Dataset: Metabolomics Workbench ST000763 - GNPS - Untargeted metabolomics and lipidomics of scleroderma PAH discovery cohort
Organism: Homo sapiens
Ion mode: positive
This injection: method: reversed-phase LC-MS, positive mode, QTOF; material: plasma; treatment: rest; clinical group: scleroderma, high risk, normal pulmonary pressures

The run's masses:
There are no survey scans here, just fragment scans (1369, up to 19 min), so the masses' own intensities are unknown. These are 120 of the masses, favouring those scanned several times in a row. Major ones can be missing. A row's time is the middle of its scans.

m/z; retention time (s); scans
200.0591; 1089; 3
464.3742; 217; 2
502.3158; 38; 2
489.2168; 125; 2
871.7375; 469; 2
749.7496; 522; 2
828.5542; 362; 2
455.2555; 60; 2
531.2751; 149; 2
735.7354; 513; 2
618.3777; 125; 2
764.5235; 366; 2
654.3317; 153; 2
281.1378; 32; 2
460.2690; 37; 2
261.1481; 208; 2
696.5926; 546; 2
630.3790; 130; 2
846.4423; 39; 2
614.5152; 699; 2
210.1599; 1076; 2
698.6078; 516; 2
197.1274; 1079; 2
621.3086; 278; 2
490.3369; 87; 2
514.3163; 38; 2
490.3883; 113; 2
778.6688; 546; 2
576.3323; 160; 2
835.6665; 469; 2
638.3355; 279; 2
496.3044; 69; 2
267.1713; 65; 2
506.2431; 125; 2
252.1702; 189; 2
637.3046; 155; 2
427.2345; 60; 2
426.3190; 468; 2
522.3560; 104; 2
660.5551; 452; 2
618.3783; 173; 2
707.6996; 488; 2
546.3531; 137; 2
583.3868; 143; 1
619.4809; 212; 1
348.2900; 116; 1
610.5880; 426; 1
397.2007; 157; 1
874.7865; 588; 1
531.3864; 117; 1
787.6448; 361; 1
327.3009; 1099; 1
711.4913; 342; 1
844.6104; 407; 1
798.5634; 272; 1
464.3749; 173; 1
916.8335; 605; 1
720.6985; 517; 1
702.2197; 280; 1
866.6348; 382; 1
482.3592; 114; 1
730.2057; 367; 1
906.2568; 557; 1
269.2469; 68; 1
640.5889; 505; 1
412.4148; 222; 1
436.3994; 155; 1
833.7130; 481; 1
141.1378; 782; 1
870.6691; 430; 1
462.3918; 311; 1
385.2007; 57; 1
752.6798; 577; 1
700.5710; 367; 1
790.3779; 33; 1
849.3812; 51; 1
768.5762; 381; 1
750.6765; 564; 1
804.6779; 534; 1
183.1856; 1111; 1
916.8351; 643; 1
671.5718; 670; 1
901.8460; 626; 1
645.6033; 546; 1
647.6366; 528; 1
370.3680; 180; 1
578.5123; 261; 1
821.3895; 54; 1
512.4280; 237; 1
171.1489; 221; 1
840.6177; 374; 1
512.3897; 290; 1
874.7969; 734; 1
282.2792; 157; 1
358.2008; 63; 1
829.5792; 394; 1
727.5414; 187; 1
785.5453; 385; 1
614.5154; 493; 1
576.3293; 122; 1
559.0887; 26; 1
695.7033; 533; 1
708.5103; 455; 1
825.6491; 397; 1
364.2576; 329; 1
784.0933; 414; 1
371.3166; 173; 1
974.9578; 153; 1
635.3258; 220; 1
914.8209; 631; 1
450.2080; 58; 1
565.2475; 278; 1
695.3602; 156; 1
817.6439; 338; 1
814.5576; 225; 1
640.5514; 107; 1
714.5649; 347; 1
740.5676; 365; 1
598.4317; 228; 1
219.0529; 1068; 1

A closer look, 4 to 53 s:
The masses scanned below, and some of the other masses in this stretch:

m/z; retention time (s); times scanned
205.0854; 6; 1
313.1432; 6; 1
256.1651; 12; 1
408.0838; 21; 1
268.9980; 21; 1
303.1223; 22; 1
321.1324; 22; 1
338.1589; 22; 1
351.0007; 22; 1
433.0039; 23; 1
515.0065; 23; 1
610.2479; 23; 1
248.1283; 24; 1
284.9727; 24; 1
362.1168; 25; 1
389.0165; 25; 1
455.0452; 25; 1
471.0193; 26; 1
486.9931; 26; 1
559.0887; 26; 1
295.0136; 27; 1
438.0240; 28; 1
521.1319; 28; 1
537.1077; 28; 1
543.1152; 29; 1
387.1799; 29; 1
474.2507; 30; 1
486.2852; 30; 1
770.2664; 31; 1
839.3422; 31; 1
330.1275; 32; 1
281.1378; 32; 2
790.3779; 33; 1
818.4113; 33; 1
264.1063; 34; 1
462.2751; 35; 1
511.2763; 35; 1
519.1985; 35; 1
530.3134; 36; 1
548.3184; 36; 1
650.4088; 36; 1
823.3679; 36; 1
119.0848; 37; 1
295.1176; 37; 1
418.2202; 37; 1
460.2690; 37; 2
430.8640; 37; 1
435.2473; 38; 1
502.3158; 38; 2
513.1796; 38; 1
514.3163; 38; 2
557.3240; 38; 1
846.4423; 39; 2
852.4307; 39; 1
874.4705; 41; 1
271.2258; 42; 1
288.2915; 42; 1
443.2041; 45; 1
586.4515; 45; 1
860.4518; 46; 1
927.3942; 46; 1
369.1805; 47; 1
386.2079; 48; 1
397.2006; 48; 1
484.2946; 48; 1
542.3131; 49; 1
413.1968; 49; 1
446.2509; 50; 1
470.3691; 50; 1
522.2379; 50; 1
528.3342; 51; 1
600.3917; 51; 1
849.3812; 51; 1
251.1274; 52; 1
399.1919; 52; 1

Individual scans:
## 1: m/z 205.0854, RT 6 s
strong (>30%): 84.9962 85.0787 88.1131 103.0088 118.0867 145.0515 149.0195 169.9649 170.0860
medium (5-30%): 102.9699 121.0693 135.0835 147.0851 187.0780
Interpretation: Probably not a sample metabolite as such: calcium adduct ion, CaC6H17N2O3+. This scan alone may not settle the call. Confidence 0.69.

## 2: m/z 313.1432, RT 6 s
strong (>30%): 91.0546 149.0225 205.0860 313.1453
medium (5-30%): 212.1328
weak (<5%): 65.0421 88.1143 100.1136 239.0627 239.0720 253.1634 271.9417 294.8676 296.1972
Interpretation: Likely Benzyl butyl phthalate, CCCCOC(=O)c1ccccc1C(=O)OCc1ccccc1 or a close isomer (C19H20O4, [M+H]+). Confidence 0.81. Likely class: Benzene and substituted derivatives.
Peak formulas, by exact mass: 91.0546 C7H7+ | 149.0225 C8H5O3+ | 205.0860 C12H13O3+ | 313.1453 precursor
Chance of each structure for C19H20O4 [M+H]+: Benzyl butyl phthalate, CCCCOC(=O)c1ccccc1C(=O)OCc1ccccc1, p=45% | none of these, p=55%

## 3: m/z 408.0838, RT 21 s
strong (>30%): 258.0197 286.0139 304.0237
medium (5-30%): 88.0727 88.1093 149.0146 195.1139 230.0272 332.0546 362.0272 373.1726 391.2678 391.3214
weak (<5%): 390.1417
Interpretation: Best ion formula, uncertain: C19H19ClNO7+. This scan alone may not settle the call.

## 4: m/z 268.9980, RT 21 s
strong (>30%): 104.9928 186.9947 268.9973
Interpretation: Probably not a sample metabolite as such: salt cluster ion, C6H9O6Na4+. Confidence 0.97.

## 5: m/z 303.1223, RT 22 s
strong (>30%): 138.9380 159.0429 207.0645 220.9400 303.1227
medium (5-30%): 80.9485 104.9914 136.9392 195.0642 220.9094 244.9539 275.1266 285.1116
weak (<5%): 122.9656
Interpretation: Best ion formula, uncertain: C17H19O5+. This scan alone may not settle the call.

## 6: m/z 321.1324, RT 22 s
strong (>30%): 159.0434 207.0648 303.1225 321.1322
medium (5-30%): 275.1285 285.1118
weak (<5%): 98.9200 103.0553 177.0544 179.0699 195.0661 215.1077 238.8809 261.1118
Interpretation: C17H20O6, seen as [M+H]+. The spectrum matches mycophenolic acid, COc1c(C)c2c(c(O)c1CC=C(C)CCC(=O)O)C(=O)OC2 (MSI level 2).
Peak formulas, by exact mass: 159.0434 C10H7O2+ | 195.0661 C10H11O4+ | 207.0648 C11H11O4+ | 275.1285 C16H19O4+ | 285.1118 C17H17O4+ | 303.1225 C17H19O5+ | 321.1322 precursor

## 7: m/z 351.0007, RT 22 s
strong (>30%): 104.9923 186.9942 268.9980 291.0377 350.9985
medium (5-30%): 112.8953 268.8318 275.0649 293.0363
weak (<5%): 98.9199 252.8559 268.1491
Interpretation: Probably not a sample metabolite as such: salt cluster ion, C8H12O8Na5+. This scan alone may not settle the call. Confidence 0.85.

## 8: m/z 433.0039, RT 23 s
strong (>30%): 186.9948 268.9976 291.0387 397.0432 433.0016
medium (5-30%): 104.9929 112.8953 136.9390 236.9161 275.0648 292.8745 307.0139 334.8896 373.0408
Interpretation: Probably not a sample metabolite as such: salt cluster ion, C10H15O10Na6+. This scan alone may not settle the call. Confidence 0.67.

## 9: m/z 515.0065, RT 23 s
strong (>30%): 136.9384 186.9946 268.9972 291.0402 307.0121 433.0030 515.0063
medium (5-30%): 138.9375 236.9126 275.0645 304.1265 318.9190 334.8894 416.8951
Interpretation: Reads as inorganic or metal-containing ion. Confidence 0.80.

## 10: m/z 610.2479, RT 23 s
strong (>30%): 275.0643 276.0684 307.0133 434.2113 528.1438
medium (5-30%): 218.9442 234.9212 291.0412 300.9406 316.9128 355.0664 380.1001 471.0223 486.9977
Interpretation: Best ion formula, uncertain: C29H40NO13+. This scan alone may not settle the call.

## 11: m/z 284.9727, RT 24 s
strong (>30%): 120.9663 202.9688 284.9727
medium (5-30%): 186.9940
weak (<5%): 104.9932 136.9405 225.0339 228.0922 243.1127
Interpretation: Reads as inorganic or metal-containing ion. Confidence 0.80.

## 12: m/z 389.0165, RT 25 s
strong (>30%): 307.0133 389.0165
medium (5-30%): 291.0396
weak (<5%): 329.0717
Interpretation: Best ion formula, uncertain: C16H12F2KN2O3S+. Another ion of the same compound would help confirm this.

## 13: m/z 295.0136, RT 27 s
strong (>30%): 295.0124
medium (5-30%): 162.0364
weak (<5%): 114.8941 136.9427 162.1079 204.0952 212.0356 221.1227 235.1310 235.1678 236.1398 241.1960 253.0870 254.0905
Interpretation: Reads as inorganic or metal-containing ion. This scan alone may not settle the call. Confidence 0.78.

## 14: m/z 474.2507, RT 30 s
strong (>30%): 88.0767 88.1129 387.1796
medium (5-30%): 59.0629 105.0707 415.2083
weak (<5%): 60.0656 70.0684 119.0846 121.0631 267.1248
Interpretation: Small ions: 105.0707 C8H9+, 88.1129 C5H14N+.

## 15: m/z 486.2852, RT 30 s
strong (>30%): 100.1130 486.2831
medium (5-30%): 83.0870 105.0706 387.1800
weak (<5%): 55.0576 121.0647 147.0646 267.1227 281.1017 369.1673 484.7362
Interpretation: Ranked ion formulas (unconfirmed): C28H40NO6+, score 0.79. Under C28H40NO6+: fragment formulas: 387.1800 C22H27O6+, 267.1227 C14H19O5+, 105.0706 C8H9+, 100.1130 C6H14N+.

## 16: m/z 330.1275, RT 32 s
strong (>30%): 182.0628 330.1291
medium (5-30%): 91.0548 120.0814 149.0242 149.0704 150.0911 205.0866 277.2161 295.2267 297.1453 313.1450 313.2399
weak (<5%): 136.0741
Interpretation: Ion formula C17H20N3O2S+; adduct and structure open. This scan alone may not settle the call.

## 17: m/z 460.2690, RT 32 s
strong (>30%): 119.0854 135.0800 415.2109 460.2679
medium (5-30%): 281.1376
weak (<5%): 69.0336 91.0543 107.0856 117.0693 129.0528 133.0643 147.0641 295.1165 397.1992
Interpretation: Best ion formula, uncertain: C26H38NO6+. Confidence 0.59.
Peak formulas, by exact mass: 107.0856 C8H11+ | 119.0854 C9H11+ | 135.0800 C9H11O+ | 281.1376 C15H21O5+ | 295.1165 C15H19O6+ | 415.2109 C24H31O6+ | 460.2679 precursor

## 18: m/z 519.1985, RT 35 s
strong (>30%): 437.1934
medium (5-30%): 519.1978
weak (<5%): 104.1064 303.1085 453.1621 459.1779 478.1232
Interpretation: Ranked ion formulas (unconfirmed): C25H31N2O10+, score 0.23.

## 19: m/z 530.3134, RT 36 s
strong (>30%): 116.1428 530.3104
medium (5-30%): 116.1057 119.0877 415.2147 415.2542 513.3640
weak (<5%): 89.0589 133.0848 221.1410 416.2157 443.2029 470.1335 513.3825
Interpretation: Small ions: 116.1428 C7H18N+, 89.0589 C4H9O2+.

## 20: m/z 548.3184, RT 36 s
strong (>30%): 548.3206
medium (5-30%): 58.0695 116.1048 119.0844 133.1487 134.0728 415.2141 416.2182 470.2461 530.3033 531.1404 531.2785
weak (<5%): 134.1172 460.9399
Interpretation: Small ions: 134.1172 C6H16NO2+.

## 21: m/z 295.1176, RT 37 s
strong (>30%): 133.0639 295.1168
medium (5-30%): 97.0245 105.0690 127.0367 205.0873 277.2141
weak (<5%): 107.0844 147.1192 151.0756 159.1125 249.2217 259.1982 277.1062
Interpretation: Likely formula C15H18O6 ([M+H]+, ion C15H19O6+). This scan alone may not settle the call. Confidence 0.72.
Peak formulas, by exact mass: 105.0690 C8H9+ | 133.0639 C9H9O+ | 151.0756 C9H11O2+ | 277.1062 C15H17O5+ | 295.1168 precursor

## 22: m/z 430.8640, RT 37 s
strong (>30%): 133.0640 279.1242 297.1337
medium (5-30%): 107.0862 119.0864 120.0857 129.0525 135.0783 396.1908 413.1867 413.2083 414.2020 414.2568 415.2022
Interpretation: Small ions: 119.0864 C9H11+, 107.0862 C8H11+.

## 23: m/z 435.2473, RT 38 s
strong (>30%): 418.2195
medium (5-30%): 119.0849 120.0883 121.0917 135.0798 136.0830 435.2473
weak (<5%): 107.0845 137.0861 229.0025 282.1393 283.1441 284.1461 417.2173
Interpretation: Neutral losses: NH3 to 418.2195. Small ions: 119.0849 C9H11+.

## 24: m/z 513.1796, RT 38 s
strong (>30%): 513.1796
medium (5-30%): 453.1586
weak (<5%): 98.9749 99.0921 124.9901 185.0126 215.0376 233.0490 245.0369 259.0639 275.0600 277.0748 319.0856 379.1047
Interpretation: Neutral losses: C2H4O2 to 453.1586. Small ions: 99.0921 C5H11N2+.

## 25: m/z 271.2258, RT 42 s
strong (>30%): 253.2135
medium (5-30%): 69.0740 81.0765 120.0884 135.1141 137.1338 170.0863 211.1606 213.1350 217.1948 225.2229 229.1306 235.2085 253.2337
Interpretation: Ion formula C16H31O3+; adduct and structure open. This scan alone may not settle the call.

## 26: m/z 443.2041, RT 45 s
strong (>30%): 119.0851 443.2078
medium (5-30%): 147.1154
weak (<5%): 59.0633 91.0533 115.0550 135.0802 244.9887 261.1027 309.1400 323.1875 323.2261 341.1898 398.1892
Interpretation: Small ions: 119.0851 C9H11+, 115.0550 C9H7+.

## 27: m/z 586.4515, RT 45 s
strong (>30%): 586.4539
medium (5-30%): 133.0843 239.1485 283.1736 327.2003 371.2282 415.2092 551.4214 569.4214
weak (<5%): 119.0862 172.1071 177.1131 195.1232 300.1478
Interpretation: Best ion formula, uncertain: C29H64NO10+. This spectrum alone may not be enough to confirm it. Confidence 0.55.
Peak formulas, by exact mass: 119.0862 C9H11+ | 177.1131 C8H17O4+ | 195.1232 C8H19O5+ | 239.1485 C10H23O6+ | 327.2003 C14H31O8+ | 371.2282 C16H35O9+ | 586.4539 precursor
Chance of each structure for C29H60O10 [M+NH4]+: CCOCC(C)OCC(C)OCC(C)OCC(C)OCC(C)OCC(C)OCC(C)OCC(C)OCC(C)O, p=19% | CCOC(C)COC(C)COC(C)COC(C)COC(C)COC(C)COC(C)COC(C)COC(C)CO, p=14% | none of these, p=67%

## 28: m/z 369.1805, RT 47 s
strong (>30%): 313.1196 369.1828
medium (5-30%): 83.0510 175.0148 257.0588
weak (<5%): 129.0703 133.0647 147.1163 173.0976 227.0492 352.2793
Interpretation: Best ion formula, uncertain: C21H25N2O4+. Confidence 0.73.
Peak formulas, by exact mass: 313.1196 C17H17N2O4+ | 369.1828 precursor

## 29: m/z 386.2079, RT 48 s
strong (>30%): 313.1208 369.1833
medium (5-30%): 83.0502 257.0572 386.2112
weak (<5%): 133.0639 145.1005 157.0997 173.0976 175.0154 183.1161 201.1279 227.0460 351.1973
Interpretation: Best ion formula, uncertain: C19H33NO5P+. Confidence 0.57.
Peak formulas, by exact mass: 175.0154 C6H8O4P+ | 257.0572 C11H14O5P+ | 313.1208 C15H22O5P+ | 369.1833 C19H30O5P+ | 386.2112 precursor

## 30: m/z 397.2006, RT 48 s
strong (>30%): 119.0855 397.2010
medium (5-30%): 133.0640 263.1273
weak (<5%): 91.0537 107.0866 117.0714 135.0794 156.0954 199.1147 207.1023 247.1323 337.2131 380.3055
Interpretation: Ion formula C24H29O5+; adduct and structure open. Confidence 0.94.
Peak formulas, by exact mass: 119.0855 C9H11+ | 133.0640 C9H9O+ | 207.1023 C12H15O3+ | 263.1273 C15H19O4+ | 397.2010 precursor
Chance of each structure for C24H30O6 [M+H-H2O]+: Dimethyldibenzylidene sorbitol, Cc1ccc(C2OC3COC(c4ccc(C)c(C)c4)OC3C(C(O)CO)O2)cc1C, p=21% | Cc1ccc(C)c(C2OC3COC(c4cc(C)ccc4C)OC3C(C(O)CO)O2)c1, p=4% | none of these, p=75%

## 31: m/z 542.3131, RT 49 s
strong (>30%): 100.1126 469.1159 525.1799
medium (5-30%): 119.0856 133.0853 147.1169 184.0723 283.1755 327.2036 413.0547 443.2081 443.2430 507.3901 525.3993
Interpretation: Small ions: 147.1169 C11H15+, 119.0856 C9H11+, 100.1126 C6H14N+.

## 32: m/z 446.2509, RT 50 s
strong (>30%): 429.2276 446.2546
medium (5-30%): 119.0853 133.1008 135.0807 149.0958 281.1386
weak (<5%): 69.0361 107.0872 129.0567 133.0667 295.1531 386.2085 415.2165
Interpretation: Small ions: 135.0807 C9H11O+, 133.1008 C10H13+, 119.0853 C9H11+.

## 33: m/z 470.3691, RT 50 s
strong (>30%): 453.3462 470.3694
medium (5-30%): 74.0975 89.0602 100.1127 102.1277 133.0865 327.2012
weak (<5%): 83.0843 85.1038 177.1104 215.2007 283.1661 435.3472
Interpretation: Best ion formula, uncertain: C23H52NO8+. This scan alone may not settle the call.

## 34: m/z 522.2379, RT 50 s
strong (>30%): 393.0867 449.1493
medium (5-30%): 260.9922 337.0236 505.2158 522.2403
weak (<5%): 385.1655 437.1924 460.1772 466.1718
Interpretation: Ranked ion formulas (unconfirmed): C23H40NO10S+, score 0.38.

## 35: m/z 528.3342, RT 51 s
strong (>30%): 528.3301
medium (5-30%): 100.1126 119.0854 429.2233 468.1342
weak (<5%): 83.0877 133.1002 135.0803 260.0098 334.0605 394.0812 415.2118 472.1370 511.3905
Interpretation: Small ions: 119.0854 C9H11+, 100.1126 C6H14N+.

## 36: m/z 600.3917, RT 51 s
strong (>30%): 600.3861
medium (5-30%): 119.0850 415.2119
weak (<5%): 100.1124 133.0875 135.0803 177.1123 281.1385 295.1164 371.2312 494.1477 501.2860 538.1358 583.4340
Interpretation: Small ions: 119.0850 C9H11+, 100.1124 C6H14N+. Ranked ion formulas (unconfirmed): C35H54NO7+, score 0.36.

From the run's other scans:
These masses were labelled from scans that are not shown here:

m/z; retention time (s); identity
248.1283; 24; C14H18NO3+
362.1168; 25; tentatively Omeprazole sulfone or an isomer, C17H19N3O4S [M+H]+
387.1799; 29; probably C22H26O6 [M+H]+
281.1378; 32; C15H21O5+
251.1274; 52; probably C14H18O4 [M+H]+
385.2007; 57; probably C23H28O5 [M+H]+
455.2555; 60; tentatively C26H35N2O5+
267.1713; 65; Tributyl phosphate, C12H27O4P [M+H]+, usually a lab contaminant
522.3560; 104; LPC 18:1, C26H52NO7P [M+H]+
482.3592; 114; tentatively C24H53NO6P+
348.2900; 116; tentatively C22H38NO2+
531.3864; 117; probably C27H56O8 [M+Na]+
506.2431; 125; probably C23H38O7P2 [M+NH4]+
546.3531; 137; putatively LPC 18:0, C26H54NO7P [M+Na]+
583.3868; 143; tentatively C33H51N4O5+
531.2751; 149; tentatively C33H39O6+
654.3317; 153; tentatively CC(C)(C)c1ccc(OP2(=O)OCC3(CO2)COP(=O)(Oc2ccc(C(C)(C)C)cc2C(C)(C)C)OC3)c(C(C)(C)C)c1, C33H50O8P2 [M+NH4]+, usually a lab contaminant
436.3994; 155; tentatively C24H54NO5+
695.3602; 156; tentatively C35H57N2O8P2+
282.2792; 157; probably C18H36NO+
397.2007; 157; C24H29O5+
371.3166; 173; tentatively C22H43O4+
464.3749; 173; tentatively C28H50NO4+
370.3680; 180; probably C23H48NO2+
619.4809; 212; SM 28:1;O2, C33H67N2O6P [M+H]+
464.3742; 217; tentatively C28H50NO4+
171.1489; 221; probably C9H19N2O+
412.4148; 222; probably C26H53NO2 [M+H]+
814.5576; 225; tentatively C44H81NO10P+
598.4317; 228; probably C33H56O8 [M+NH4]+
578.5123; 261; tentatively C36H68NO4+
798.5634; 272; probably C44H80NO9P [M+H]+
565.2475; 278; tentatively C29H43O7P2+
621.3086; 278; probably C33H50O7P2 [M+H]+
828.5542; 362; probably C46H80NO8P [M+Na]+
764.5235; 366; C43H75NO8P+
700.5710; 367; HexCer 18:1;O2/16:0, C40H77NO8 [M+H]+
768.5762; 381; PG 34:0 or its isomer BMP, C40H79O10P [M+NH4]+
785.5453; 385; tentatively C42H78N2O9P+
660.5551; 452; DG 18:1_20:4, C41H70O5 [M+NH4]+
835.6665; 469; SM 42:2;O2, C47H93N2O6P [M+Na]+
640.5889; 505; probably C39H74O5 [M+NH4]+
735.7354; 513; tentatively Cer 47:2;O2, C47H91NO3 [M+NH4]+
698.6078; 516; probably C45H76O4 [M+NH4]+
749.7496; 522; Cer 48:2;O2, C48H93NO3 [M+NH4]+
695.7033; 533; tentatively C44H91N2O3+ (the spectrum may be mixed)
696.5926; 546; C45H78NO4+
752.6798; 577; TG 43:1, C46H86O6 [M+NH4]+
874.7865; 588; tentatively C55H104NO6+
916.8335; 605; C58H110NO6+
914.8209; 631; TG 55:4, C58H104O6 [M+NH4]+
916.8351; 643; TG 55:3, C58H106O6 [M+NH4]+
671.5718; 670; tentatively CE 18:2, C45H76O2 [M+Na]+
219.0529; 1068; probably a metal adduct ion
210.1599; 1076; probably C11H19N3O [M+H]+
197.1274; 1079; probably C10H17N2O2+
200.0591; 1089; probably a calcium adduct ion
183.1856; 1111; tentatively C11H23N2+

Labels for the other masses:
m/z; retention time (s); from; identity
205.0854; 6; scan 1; probably a calcium adduct ion
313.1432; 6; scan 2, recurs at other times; likely Benzyl butyl phthalate or an isomer, C19H20O4 [M+H]+, usually a lab contaminant (perhaps background, or a peak's tail)
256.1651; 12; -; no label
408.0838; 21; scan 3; tentatively C19H19ClNO7+
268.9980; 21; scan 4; probably a salt cluster ion
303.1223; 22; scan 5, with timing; probably [M+H-H2O]+ of the molecule that gives 321.1324 (putatively mycophenolic acid)
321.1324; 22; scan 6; putatively mycophenolic acid, C17H20O6 [M+H]+
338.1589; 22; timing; probably [M+NH4]+ of the molecule that gives 321.1324 (putatively mycophenolic acid)
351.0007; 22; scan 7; probably a salt cluster ion
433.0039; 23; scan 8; probably a salt cluster ion
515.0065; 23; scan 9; probably an inorganic or metal-containing ion
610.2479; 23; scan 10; tentatively C29H40NO13+
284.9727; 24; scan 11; probably an inorganic or metal-containing ion
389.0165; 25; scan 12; tentatively C16H12F2KN2O3S+
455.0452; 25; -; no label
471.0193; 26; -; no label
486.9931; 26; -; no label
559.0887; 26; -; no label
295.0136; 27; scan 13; probably an inorganic or metal-containing ion
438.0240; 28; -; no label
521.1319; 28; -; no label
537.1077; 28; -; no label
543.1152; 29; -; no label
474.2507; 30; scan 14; no label
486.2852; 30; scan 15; no label
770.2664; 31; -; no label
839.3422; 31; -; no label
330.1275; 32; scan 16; probably C17H20N3O2S+
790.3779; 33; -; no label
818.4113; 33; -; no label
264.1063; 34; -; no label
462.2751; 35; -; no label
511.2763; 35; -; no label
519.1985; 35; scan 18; no label
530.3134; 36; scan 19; no label
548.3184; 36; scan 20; no label
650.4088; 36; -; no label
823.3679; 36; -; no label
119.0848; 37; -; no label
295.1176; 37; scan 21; probably C15H18O6 [M+H]+
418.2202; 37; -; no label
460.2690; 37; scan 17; tentatively C26H38NO6+
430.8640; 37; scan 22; no label
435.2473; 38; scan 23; no label
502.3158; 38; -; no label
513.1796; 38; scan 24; no label
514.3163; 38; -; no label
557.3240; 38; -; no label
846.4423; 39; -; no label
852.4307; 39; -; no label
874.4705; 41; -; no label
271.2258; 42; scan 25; probably C16H31O3+
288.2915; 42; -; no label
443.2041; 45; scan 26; no label
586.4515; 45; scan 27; tentatively C29H64NO10+
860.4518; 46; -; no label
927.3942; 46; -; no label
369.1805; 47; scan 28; tentatively C21H25N2O4+
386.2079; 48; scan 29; tentatively C19H33NO5P+
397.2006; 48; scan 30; C24H29O5+
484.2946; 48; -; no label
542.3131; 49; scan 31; no label
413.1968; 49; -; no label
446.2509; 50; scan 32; no label
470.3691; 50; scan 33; tentatively C23H52NO8+
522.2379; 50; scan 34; no label
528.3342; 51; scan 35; no label
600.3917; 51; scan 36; no label
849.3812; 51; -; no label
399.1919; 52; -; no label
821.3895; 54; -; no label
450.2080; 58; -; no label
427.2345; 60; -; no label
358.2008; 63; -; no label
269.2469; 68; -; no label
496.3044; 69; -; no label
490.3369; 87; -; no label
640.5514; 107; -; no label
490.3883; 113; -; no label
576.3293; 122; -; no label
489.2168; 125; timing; probably [M+H]+ of the molecule that gives 506.2431 (C23H38O7P2)
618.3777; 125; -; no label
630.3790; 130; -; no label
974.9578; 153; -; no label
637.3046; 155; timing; probably [M+H]+ of the molecule that gives 654.3317 (C33H50O8P2), usually a lab contaminant
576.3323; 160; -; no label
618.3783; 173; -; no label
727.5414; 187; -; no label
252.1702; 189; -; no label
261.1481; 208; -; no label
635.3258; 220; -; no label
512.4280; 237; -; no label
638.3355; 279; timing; probably [M+NH4]+ of the molecule that gives 621.3086 (C33H50O7P2)
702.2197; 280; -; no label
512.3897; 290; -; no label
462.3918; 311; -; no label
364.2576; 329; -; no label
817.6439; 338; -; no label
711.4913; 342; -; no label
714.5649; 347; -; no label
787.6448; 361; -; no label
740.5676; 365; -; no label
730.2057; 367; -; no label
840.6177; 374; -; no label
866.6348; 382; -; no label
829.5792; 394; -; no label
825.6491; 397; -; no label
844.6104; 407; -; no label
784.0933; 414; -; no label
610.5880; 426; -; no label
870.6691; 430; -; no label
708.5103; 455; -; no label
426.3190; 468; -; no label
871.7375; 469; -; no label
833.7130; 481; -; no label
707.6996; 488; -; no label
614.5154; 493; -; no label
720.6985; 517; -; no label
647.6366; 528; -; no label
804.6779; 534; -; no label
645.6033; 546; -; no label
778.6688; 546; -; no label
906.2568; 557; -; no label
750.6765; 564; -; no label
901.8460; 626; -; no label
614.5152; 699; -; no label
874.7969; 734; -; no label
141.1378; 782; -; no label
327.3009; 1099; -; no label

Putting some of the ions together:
- At 22 s, 3 masses probably come from one molecule, putatively mycophenolic acid (C17H20O6): 321.1324 [M+H]+, 338.1589 [M+NH4]+ and 303.1223 [M+H-H2O]+.
- At 125 s, 2 masses probably come from one molecule, C23H38O7P2: 506.2431 [M+NH4]+ and 489.2168 [M+H]+.
- At 153 s, 2 masses probably come from one molecule, tentatively CC(C)(C)c1ccc(OP2(=O)OCC3(CO2)COP(=O)(Oc2ccc(C(C)(C)C)cc2C(C)(C)C)OC3)c(C(C)(C)C)c1 (C33H50O8P2), usually a lab contaminant: 654.3317 [M+NH4]+ and 637.3046 [M+H]+.
- At 278 s, 2 masses probably come from one molecule, C33H50O7P2: 621.3086 [M+H]+ and 638.3355 [M+NH4]+.